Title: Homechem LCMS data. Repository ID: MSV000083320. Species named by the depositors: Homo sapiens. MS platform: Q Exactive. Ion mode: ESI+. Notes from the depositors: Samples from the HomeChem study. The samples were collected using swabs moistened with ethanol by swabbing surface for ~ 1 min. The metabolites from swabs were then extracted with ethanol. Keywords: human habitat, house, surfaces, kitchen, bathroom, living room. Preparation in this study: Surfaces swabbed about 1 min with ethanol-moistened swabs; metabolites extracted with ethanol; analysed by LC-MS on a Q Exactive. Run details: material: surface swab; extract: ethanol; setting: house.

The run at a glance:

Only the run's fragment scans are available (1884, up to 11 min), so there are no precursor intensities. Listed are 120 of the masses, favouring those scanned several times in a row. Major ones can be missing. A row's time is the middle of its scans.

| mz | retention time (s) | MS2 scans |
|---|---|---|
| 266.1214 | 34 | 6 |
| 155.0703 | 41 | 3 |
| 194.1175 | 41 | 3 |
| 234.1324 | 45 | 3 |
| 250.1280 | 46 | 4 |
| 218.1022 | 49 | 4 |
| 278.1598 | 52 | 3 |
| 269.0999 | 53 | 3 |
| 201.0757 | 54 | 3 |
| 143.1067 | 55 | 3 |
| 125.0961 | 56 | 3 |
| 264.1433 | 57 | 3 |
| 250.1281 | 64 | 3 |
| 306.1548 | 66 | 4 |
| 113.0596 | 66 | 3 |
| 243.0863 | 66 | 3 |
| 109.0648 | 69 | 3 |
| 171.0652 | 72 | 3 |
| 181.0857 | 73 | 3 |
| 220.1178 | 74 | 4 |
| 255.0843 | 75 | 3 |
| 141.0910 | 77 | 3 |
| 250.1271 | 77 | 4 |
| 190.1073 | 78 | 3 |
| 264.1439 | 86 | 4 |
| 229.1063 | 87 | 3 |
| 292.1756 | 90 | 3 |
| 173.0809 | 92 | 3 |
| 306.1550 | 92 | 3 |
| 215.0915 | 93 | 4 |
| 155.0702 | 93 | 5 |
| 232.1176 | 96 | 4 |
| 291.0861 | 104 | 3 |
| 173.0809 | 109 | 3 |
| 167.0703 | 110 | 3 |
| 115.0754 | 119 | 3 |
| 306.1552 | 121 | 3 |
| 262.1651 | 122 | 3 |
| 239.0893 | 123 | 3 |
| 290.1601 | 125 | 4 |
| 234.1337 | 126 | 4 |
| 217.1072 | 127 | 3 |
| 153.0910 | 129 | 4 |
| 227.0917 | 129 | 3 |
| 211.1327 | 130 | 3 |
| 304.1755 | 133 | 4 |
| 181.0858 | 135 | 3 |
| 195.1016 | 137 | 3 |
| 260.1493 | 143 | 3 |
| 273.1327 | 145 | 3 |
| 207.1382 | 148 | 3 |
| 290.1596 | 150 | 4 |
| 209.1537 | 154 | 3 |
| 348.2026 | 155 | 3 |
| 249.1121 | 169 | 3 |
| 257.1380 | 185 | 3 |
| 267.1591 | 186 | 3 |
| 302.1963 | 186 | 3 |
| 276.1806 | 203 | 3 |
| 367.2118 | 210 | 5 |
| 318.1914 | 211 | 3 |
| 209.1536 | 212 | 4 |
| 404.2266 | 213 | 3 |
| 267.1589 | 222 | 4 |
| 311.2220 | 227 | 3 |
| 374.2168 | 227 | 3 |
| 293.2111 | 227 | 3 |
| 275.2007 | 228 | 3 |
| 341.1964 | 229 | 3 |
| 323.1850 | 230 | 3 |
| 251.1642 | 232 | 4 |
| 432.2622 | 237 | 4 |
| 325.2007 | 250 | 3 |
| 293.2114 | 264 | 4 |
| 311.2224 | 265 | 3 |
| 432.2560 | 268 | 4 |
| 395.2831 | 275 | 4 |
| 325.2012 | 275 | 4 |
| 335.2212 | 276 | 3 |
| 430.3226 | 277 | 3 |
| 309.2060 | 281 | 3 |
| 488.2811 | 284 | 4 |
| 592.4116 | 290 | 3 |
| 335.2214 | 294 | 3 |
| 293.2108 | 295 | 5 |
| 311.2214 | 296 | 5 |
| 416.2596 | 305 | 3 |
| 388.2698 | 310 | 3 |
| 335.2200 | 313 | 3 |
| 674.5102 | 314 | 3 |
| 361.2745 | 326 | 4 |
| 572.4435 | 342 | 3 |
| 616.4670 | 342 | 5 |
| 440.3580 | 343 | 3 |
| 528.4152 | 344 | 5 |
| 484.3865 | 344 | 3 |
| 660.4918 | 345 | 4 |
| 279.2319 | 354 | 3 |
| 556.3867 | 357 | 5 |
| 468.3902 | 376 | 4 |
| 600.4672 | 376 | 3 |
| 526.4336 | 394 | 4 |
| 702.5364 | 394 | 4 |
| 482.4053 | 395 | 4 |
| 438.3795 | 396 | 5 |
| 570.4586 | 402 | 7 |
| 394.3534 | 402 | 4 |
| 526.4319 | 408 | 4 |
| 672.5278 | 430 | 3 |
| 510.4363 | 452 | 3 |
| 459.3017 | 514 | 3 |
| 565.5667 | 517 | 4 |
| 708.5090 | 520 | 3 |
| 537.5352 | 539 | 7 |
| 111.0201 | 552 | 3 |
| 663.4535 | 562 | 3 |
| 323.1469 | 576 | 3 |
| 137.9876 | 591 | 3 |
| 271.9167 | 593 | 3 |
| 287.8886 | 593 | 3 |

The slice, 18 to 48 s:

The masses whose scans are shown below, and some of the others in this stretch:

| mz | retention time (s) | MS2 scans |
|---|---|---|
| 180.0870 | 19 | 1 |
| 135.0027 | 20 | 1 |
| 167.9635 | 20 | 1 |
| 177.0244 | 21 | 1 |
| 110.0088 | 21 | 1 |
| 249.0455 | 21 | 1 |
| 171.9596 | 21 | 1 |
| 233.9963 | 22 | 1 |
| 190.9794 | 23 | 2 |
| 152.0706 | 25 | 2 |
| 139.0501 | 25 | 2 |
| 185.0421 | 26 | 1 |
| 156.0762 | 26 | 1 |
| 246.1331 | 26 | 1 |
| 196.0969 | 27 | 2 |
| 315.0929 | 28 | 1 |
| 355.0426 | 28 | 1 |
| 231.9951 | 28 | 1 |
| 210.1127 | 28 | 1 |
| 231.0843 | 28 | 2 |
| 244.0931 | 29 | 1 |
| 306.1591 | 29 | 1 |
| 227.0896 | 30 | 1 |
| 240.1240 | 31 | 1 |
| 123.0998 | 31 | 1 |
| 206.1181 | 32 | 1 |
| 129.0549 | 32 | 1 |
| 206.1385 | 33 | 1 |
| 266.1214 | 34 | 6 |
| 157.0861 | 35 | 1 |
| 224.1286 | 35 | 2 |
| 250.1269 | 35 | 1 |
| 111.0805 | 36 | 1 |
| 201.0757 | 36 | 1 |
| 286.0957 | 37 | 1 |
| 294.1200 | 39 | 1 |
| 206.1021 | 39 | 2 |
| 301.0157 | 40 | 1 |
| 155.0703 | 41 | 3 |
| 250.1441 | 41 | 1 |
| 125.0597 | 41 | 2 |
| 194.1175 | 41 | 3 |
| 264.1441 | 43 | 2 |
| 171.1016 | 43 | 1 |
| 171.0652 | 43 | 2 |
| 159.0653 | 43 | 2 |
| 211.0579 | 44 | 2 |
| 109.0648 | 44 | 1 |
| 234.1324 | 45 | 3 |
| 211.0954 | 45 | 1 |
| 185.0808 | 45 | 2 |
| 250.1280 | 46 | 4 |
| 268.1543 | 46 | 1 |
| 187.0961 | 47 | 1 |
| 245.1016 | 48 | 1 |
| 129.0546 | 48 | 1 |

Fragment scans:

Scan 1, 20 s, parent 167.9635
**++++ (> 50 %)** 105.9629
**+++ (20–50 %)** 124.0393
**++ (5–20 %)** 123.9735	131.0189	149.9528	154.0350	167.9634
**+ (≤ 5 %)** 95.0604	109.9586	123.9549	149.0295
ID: Reads as inorganic or metal-containing ion. Confidence 0.80.

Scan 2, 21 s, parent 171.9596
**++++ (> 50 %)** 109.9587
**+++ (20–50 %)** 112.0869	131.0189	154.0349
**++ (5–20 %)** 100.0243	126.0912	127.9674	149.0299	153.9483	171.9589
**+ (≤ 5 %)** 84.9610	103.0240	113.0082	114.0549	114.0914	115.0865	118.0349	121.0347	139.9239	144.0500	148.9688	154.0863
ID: No confident match or formula.

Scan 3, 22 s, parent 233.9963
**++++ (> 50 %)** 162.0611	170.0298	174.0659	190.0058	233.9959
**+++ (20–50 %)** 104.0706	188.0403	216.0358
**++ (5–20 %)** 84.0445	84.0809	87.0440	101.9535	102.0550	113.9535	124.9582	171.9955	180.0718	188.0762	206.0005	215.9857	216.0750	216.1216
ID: Losses from the precursor: H2O to 215.9857, CO to 206.0005, CO2 to 190.0058, C5H8O4 to 101.9535.

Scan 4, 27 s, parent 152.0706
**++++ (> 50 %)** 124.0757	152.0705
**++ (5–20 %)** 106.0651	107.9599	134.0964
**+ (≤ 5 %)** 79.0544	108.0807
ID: Likely formula C8H9NO2 ([M+H]+, ion C8H10NO2+). Confidence 0.93. Class: Pyridines and derivatives.
Annotated peaks: 106.0651 C7H8N+ (loss of CH2O2); 108.0807 C7H10N+ (loss of CO2); 124.0757 C7H10NO+ (loss of CO); 152.0705 C8H10NO2+ (precursor)

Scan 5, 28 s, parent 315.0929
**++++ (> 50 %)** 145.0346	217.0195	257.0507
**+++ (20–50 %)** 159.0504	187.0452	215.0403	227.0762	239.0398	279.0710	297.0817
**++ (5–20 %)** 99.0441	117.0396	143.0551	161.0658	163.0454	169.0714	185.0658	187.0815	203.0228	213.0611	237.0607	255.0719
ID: Losses from the precursor: H2O to 297.0817, 2 H2O to 279.0710, C2H4O2 to 255.0719. Fragments with one fitting formula: 99.0441 C5H7O2+.

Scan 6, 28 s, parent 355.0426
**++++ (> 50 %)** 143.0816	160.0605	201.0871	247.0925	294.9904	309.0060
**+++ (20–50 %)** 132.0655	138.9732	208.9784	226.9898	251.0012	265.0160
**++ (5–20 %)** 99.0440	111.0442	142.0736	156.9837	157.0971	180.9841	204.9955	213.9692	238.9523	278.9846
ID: Fragments with one fitting formula: 160.0605 C6H10NO4+, 157.0971 C7H13N2O2+, 143.0816 C6H11N2O2+, 132.0655 C5H10NO3+, 111.0442 C6H7O2+, 99.0440 C5H7O2+.

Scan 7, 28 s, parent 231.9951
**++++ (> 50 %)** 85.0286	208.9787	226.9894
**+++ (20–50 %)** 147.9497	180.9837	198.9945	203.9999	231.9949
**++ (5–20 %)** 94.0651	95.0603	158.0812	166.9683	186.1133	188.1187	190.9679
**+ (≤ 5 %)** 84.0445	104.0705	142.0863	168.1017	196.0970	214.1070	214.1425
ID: Losses from the precursor: CO to 203.9999.

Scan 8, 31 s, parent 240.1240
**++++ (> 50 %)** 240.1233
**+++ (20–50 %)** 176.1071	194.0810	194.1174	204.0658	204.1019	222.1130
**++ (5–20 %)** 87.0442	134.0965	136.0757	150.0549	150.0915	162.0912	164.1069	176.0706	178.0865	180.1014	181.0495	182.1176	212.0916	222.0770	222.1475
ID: Ion formula C12H18NO4+; adduct and structure open. This ion alone may not settle the call. Confidence 0.96.
Annotated peaks: 87.0442 C4H7O2+; 134.0965 C9H12N+; 136.0757 C8H10NO+; 150.0549 C8H8NO2+ (loss of C4H10O2); 150.0915 C9H12NO+ (loss of C3H6O3); 162.0912 C10H12NO+ (loss of C2H6O3); 164.1069 C10H14NO+ (loss of C2H4O3); 176.0706 C10H10NO2+; 176.1071 C11H14NO+ (loss of CH2O2 + H2O); 178.0865 C10H12NO2+ (loss of C2H6O2); 180.1014 C10H14NO2+ (loss of C2H4O2); 181.0495 C9H9O4+ (loss of C3H9N); 182.1176 C10H16NO2+ (loss of C2H2O2); 194.0810 C10H12NO3+ (loss of C2H6O); 194.1174 C11H16NO2+ (loss of CH2O2); 204.1019 C12H14NO2+ (loss of 2 H2O); 212.0916 C10H14NO4+ (loss of C2H4); 222.1130 C12H16NO3+ (loss of H2O); 240.1233 C12H18NO4+ (precursor)

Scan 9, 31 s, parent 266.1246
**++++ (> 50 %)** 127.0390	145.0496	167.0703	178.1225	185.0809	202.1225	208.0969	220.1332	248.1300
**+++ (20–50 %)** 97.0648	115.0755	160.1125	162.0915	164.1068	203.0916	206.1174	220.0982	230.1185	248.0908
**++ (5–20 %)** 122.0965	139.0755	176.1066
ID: Fragments with one fitting formula: 164.1068 C10H14NO+, 145.0496 C6H9O4+, 122.0965 C8H12N+, 115.0755 C6H11O2+, 97.0648 C6H9O+.

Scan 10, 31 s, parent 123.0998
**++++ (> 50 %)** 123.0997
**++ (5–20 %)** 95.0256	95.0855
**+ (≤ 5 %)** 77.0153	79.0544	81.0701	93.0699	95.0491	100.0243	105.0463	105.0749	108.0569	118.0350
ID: Tentative composition C8H12N+. The selected precursor is its M+1 isotope peak.

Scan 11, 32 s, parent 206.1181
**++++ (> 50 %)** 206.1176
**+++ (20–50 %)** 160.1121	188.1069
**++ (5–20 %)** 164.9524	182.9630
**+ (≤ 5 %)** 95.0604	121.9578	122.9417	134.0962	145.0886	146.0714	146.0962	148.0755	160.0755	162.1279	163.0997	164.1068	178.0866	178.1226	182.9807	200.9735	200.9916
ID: Likely formula C12H15NO2 ([M+H]+, ion C12H16NO2+). Confidence 0.88.
Annotated peaks: 145.0886 C10H11N+•; 146.0962 C10H12N+ (loss of C2H4O2); 160.1121 C11H14N+ (loss of CH2O2); 188.1069 C12H14NO+ (loss of H2O); 206.1176 C12H16NO2+ (precursor)

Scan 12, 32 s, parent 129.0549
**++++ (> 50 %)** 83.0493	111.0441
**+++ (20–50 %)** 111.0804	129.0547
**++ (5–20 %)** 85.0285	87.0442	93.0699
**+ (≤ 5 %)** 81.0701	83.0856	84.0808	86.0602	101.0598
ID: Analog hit: Terrein | CCCC1CC(=O)C(=O)C1=O | [M+H]+ | delta -26.0157 | -C2H2. Likely C6H8O3, observed as [M+H]+. The formula is firmer than the structure.
Annotated peaks: 83.0493 C5H7O+ (loss of CH2O2); 85.0285 C4H5O2+ (loss of C2H4O); 101.0598 C5H9O2+ (loss of CO); 111.0441 C6H7O2+ (loss of H2O); 129.0547 C6H9O3+ (precursor)

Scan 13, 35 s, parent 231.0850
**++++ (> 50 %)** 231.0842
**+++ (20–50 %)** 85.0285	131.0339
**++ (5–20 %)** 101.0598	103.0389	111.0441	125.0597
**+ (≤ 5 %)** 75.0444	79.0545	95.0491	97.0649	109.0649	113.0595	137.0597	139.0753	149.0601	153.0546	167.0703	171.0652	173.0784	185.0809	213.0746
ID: Tentative composition C8H16NaO6+. The call may need more than this one scan. Confidence 0.74.
Annotated peaks: 75.0444 C3H7O2+; 79.0545 C6H7+; 85.0285 C4H5O2+; 95.0491 C6H7O+; 97.0649 C6H9O+; 101.0598 C5H9O2+; 103.0389 C4H7O3+; 109.0649 C7H9O+; 111.0441 C6H7O2+; 113.0595 C6H9O2+; 125.0597 C7H9O2+; 131.0339 C5H7O4+; 137.0597 C8H9O2+; 139.0753 C8H11O2+; 153.0546 C8H9O3+; 171.0652 C8H11O4+; 173.0784 C6H14NaO4+ (loss of C2H2O2); 231.0842 C8H16NaO6+ (precursor)

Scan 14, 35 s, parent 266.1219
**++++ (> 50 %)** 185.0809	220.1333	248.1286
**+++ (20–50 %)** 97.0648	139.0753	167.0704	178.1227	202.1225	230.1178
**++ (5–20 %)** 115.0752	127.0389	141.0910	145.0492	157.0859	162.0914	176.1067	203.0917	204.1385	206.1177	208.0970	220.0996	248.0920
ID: Fragments with one fitting formula: 157.0859 C8H13O3+, 141.0910 C8H13O2+, 115.0752 C6H11O2+, 97.0648 C6H9O+.

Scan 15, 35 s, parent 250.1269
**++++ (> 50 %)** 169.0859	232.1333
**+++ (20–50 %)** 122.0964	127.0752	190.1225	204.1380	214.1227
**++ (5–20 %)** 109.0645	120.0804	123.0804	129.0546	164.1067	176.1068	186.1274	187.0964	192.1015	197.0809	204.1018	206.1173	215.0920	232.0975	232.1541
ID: Fragments with one fitting formula: 164.1067 C10H14NO+, 129.0546 C6H9O3+, 127.0752 C7H11O2+, 122.0964 C8H12N+, 120.0804 C8H10N+, 109.0645 C7H9O+.

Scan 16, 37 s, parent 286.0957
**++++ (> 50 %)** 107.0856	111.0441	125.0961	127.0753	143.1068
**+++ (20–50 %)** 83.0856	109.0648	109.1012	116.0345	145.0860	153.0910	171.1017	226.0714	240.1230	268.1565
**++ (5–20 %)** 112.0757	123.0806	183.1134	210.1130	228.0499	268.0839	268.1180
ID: Ranked ion formulas (unconfirmed): C9H20NO7S+ 0.32. Losses from the precursor: H2O to 268.0839. Fragments with one fitting formula: 171.1017 C9H15O3+, 145.0860 C7H13O3+, 143.1068 C8H15O2+, 127.0753 C7H11O2+, 125.0961 C8H13O+, 116.0345 C4H6NO3+, 112.0757 C6H10NO+, 111.0441 C6H7O2+, 109.1012 C8H13+, 109.0648 C7H9O+, 107.0856 C8H11+, 83.0856 C6H11+.

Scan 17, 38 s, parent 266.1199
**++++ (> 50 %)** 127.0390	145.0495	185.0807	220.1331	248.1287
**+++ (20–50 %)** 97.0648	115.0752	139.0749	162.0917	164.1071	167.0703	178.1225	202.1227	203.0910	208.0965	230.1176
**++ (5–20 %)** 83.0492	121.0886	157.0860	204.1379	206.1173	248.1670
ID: Fragments with one fitting formula: 164.1071 C10H14NO+, 115.0752 C6H11O2+, 97.0648 C6H9O+, 83.0492 C5H7O+.

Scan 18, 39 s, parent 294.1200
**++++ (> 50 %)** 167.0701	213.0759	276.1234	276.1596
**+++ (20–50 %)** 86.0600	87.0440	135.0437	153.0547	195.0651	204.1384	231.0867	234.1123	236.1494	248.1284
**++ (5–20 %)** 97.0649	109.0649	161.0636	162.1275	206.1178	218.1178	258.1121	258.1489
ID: Fragments with one fitting formula: 162.1275 C11H16N+, 109.0649 C7H9O+, 97.0649 C6H9O+, 87.0440 C4H7O2+, 86.0600 C4H8NO+.

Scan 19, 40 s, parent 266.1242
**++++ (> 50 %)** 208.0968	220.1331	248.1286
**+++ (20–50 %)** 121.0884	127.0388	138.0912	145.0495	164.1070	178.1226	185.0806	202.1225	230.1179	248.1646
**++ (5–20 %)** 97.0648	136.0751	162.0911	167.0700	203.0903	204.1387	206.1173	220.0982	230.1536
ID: Fragments with one fitting formula: 145.0495 C6H9O4+, 97.0648 C6H9O+.

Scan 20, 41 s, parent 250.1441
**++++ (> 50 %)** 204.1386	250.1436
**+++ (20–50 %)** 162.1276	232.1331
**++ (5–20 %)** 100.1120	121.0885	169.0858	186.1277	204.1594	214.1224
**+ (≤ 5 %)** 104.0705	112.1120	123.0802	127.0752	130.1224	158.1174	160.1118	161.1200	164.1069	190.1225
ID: Ion formula C14H20NO3+; adduct and structure open. Confidence 1.00.
Annotated peaks: 100.1120 C6H14N+; 158.1174 C8H16NO2+ (loss of C6H4O); 160.1118 C11H14N+ (loss of C3H6O3); 162.1276 C11H16N+ (loss of C3H4O3); 164.1069 C10H14NO+ (loss of C4H6O2); 169.0858 C9H13O3+ (loss of C5H7N); 186.1277 C13H16N+ (loss of CH2O2 + H2O); 204.1386 C13H18NO+ (loss of CH2O2); 214.1224 C14H16NO+ (loss of 2 H2O); 232.1331 C14H18NO2+ (loss of H2O); 250.1436 C14H20NO3+ (precursor)

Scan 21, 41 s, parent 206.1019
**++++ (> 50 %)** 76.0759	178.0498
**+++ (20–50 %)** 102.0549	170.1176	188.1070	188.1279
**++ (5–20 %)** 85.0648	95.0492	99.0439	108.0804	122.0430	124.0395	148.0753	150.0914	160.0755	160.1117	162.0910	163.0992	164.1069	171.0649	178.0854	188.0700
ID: Tentative composition C8H16NO5+.

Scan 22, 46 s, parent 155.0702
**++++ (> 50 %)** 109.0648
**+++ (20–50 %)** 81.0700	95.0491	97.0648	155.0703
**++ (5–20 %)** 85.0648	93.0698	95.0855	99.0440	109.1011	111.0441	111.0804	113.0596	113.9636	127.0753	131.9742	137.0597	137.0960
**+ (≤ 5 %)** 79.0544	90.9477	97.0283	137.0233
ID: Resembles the [M+H]+ spectrum of 2-(hydroxymethyl)benzoic acid (O=C(O)c1ccccc1CO, m/z 153.0546); the precursor differs by +H2. Formula C8H10O3, [M+H]+. Treat the relationship as a lead only.
Annotated peaks: 79.0544 C6H7+ (loss of C2H4O3); 81.0700 C6H9+ (loss of C2H2O3); 85.0648 C5H9O+ (loss of C3H2O2); 93.0698 C7H9+ (loss of CH2O3); 95.0491 C6H7O+ (loss of C2H4O2); 97.0283 C5H5O2+ (loss of C3H6O); 97.0648 C6H9O+ (loss of C2H2O2); 99.0440 C5H7O2+ (loss of C3H4O); 109.0648 C7H9O+ (loss of CH2O2); 111.0441 C6H7O2+ (loss of C2H4O); 111.0804 C7H11O+ (loss of CO2); 113.0596 C6H9O2+ (loss of C2H2O); 127.0753 C7H11O2+ (loss of CO); 137.0597 C8H9O2+ (loss of H2O); 155.0703 C8H11O3+ (precursor)

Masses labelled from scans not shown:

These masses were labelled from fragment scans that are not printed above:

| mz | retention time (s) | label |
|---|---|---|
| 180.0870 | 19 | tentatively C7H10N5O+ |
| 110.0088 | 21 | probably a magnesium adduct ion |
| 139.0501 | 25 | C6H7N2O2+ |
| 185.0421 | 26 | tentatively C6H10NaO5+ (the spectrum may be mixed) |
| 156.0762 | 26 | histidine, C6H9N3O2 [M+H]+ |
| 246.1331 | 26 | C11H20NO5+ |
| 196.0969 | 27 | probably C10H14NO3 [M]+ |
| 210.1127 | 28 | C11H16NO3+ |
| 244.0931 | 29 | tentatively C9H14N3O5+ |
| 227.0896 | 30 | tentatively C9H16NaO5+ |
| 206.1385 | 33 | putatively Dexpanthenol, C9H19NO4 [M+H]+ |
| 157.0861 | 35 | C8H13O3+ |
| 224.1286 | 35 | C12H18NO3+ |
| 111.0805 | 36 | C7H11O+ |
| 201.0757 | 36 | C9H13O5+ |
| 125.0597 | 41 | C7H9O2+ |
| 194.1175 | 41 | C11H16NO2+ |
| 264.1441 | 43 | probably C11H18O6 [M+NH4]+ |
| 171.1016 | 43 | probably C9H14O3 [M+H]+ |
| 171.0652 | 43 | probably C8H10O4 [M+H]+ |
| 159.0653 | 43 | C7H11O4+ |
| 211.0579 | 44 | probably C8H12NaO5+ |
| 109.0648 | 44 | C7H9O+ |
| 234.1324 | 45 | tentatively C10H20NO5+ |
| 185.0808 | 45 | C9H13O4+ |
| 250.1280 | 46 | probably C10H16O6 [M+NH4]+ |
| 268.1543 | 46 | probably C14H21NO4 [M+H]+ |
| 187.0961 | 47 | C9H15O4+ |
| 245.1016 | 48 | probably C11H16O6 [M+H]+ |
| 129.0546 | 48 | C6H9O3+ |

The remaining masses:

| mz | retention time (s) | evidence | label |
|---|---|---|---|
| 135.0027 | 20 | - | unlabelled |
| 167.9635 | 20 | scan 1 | probably an inorganic or metal-containing ion |
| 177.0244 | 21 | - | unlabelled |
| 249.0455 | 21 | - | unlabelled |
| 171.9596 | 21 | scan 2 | unlabelled |
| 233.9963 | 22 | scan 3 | unlabelled |
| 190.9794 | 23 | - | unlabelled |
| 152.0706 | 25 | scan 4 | probably C8H9NO2 [M+H]+ |
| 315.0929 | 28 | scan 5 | unlabelled |
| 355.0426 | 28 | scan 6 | unlabelled |
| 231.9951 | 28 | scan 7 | unlabelled |
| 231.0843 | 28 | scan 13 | tentatively C8H16NaO6+ |
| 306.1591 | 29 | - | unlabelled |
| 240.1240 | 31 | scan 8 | probably C12H18NO4+ |
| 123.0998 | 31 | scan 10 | perhaps an isotope peak of C8H12N+ |
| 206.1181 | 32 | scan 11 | probably C12H15NO2 [M+H]+ |
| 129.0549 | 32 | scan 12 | probably C6H8O3 [M+H]+ |
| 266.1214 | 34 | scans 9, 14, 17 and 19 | unlabelled |
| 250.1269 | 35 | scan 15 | unlabelled |
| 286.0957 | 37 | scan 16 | unlabelled |
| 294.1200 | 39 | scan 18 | unlabelled |
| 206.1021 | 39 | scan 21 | tentatively C8H16NO5+ |
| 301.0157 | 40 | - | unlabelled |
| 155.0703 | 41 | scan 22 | probably C8H10O3 [M+H]+ |
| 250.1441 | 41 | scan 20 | C14H20NO3+ |
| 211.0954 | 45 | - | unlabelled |